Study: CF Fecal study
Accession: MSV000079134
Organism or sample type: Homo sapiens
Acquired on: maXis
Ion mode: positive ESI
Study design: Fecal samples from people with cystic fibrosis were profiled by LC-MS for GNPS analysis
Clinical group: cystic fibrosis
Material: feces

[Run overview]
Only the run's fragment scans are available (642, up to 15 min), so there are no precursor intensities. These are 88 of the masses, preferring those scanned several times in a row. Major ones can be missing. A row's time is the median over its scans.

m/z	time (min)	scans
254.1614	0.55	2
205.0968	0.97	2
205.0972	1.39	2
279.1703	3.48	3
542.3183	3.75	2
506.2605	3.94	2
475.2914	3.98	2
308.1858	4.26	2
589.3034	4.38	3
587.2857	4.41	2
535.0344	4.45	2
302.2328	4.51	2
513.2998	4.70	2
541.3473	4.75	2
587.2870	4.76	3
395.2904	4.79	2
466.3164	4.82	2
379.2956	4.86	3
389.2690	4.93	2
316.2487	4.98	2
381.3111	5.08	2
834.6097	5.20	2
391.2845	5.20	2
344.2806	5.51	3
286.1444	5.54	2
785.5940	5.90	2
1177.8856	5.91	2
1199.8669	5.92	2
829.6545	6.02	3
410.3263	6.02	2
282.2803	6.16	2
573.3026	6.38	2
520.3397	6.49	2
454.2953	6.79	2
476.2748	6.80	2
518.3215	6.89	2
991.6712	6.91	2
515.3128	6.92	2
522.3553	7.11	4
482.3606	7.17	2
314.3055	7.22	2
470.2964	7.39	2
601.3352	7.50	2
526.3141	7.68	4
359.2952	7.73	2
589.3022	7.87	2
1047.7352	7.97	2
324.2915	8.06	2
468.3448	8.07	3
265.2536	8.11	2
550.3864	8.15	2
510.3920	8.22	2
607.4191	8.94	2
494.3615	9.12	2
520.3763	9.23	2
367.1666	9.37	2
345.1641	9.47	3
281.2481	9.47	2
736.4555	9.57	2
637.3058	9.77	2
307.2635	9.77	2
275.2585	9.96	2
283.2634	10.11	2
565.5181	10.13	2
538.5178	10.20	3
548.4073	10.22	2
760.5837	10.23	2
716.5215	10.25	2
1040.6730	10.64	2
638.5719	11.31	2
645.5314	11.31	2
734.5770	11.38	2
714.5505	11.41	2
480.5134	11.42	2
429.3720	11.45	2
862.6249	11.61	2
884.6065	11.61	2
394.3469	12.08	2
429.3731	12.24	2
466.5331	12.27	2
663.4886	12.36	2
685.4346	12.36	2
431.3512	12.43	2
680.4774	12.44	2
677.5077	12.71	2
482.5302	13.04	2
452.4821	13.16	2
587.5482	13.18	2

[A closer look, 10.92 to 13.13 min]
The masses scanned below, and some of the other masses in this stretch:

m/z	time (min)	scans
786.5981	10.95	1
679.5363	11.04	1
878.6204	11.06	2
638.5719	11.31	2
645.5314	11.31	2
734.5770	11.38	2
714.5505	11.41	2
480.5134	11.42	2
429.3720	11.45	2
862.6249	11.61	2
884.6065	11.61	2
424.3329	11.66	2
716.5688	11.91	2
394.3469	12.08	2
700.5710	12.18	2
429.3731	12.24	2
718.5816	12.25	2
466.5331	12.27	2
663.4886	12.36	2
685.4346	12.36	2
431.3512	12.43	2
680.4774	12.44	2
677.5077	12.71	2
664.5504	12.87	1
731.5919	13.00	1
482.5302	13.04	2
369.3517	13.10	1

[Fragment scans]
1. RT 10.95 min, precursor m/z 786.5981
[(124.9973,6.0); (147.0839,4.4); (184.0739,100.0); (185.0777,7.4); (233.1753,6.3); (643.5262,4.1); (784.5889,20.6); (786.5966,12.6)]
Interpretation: [M+H]+ of PC 36:2, C44H84NO8P (rule-based lipid annotation). Only the total of carbons and double bonds is known.
Peak assignments:
- 786.5966: C44H85NO8P+ (precursor)
- 643.5262: C41H71O5+
- 233.1753: C12H25O4+
- 184.0739: C5H15NO4P+

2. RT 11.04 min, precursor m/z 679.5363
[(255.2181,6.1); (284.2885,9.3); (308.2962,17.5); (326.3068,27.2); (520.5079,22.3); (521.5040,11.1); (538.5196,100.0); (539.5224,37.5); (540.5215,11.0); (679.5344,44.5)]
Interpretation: Tentatively the lipid PE-Cer 34:0;O3 (C36H75N2O7P, [M+H]+).
Peak assignments:
- 679.5344: C36H76N2O7P+ (precursor)
- 538.5196: C34H68NO3+
- 521.5040: C33H65N2O2+
- 520.5079: C34H66NO2+
- 326.3068: C20H40NO2+
- 308.2962: C20H38NO+

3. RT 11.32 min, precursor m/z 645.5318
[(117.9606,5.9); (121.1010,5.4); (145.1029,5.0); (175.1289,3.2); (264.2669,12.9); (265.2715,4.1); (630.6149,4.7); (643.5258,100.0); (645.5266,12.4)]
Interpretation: Reads as inorganic or metal-containing ion.

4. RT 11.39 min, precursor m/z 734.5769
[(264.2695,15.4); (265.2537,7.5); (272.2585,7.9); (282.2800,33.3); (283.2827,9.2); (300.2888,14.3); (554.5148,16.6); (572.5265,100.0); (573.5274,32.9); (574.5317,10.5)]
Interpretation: Ion C40H80NO10+, likely [M+H]+ of C40H79NO10; structure open.
Peak assignments:
- 572.5265: C34H70NO5+
- 554.5148: C34H68NO4+
- 300.2888: C18H38NO2+
- 282.2800: C18H36NO+
- 272.2585: C16H34NO2+
- 265.2537: C18H33O+
- 264.2695: C18H34N+

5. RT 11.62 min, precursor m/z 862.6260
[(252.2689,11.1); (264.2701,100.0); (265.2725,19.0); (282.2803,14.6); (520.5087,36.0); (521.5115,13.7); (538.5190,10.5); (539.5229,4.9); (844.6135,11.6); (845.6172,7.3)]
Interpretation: C46H87NO13, seen as [M+H]+: Hex2Cer 18:1;O2/16:0. Double-bond positions are not determined.
Peak assignments:
- 844.6135: C46H86NO12+
- 538.5190: C34H68NO3+
- 520.5087: C34H66NO2+
- 282.2803: C18H36NO+
- 264.2701: C18H34N+
- 252.2689: C17H34N+

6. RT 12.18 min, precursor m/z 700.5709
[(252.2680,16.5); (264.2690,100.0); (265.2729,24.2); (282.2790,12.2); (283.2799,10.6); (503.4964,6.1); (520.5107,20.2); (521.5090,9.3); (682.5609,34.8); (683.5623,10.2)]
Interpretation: [M+H]+ of HexCer 18:1;O2/16:0, C40H77NO8 (rule-based lipid annotation).
Peak assignments:
- 682.5609: C40H76NO7+
- 521.5090: C38H65+
- 520.5107: C34H66NO2+
- 282.2790: C18H36NO+
- 264.2690: C18H34N+
- 252.2680: C17H34N+

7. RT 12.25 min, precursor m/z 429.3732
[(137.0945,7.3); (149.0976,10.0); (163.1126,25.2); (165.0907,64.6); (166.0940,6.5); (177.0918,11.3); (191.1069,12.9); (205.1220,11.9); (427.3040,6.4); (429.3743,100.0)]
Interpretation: Ion formula C29H49O2+; adduct and structure open. Likely class: Prenol lipids.
Peak assignments:
- 429.3743: C29H49O2+ (precursor)
- 205.1220: C13H17O2+
- 191.1069: C12H15O2+
- 177.0918: C11H13O2+
- 165.0907: C10H13O2+
- 163.1126: C11H15O+

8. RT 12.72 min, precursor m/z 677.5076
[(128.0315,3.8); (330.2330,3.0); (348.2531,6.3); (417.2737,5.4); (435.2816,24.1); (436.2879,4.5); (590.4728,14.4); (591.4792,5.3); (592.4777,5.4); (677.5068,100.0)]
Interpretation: Ion C37H70N2NaO7+, likely [M+Na]+ of C37H70N2O7; structure open.
Peak assignments:
- 677.5068: C37H70N2NaO7+ (precursor)
- 590.4728: C34H65NNaO5+
- 435.2816: C22H40N2NaO5+
- 417.2737: C22H38N2NaO4+
- 128.0315: C3H7NNaO3+
Chance of each structure for C37H70N2O7 [M+Na]+:
- CC(C)CCCCCCCCCCCC(=O)OC(CCCCCCCCCCCC(C)C)CC(=O)NCC(=O)NC(CO)C(=O)O (48%)
- NAGlySer 15:0/17:0, CCCCCCCCCCCCCCC(=O)OC(CCCCCCCC)CCCCCCCC(=O)NCC(=O)NC(CO)C(=O)O (7%)
- CCCC(C)CCCCCCCCCC(CC(=O)NCC(=O)NC(CO)C(=O)O)OC(=O)CCCCCCCCCCCC(C)C (5%)
- something else (40%)

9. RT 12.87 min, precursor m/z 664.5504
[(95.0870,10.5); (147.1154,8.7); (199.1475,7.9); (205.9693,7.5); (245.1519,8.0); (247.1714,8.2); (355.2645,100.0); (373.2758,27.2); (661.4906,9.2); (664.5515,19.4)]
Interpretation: Ion C40H74NO6+, likely [M+NH4]+ of C40H70O6; structure open. This scan alone may not settle the call.
Peak assignments:
- 664.5515: C40H74NO6+ (precursor)
- 355.2645: C24H35O2+
- 199.1475: C15H19+
Chance of each structure for C40H70O6 [M+NH4]+:
- CCCCCCCCCCCCCCCC(=O)OC1CCC2(C)C(C1)CC(O)C1C2CC(O)C2(C)C(C(C)CCC(=O)O)CCC12 (28%)
- something else (72%)

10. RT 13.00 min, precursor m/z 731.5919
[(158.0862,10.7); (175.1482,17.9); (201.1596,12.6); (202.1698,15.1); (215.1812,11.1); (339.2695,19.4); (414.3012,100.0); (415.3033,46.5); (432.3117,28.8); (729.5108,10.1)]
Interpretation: Best ion formula, uncertain: C44H79N2O6+. Another ion of the same compound would help confirm this.
Peak assignments:
- 432.3117: C26H42NO4+
- 414.3012: C26H40NO3+
- 339.2695: C24H35O+
- 201.1596: C10H21N2O2+
- 175.1482: C13H19+

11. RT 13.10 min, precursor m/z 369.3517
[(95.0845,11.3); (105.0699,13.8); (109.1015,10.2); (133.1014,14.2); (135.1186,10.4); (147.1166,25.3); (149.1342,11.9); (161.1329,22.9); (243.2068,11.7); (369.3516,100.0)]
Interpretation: Ion formula C27H45+; adduct and structure open. Likely class: Steroids and steroid derivatives.
Peak assignments:
- 369.3516: C27H45+ (precursor)
- 161.1329: C12H17+
- 147.1166: C11H15+
- 133.1014: C10H13+
- 109.1015: C8H13+
- 105.0699: C8H9+
- 95.0845: C7H11+

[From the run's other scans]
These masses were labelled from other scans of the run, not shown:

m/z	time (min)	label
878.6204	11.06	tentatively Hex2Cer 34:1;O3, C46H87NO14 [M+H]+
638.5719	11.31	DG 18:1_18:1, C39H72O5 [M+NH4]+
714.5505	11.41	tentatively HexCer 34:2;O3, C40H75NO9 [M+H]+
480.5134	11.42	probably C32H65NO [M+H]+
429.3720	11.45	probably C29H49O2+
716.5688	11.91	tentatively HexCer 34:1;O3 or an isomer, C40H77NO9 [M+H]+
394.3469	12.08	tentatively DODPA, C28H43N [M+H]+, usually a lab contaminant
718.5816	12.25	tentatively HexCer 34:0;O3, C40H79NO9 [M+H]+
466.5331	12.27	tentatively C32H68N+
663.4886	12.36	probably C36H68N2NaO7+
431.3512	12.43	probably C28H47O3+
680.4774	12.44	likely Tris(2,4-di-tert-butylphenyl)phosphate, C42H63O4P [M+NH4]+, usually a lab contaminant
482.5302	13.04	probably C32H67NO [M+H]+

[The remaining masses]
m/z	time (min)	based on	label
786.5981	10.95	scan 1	PC 36:2, C44H84NO8P [M+H]+
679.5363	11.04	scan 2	tentatively PE-Cer 34:0;O3, C36H75N2O7P [M+H]+
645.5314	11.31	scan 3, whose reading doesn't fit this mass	unknown
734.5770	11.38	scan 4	probably C40H79NO10 [M+H]+
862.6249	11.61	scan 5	putatively Hex2Cer 18:1;O2/16:0, C46H87NO13 [M+H]+
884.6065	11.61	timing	probably [M+Na]+ of the molecule that gives 862.6249 (putatively Hex2Cer 18:1;O2/16:0)
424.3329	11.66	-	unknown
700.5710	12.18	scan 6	HexCer 18:1;O2/16:0, C40H77NO8 [M+H]+
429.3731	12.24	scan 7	C29H49O2+
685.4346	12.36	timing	probably [M+Na]+ of the molecule that gives 680.4774 (likely Tris(2,4-di-tert-butylphenyl)phosphate), usually a lab contaminant
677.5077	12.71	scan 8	probably C37H70N2O7 [M+Na]+
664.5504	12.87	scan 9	probably C40H70O6 [M+NH4]+
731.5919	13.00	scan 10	tentatively C44H79N2O6+
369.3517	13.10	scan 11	C27H45+

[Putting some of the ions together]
- At 11.61 min, 2 masses probably come from one molecule, putatively Hex2Cer 18:1;O2/16:0 (C46H87NO13): 862.6249 [M+H]+ and 884.6065 [M+Na]+.
- At 12.44 min, 2 masses probably come from one molecule, likely Tris(2,4-di-tert-butylphenyl)phosphate (C42H63O4P), usually a lab contaminant: 680.4774 [M+NH4]+ and 685.4346 [M+Na]+.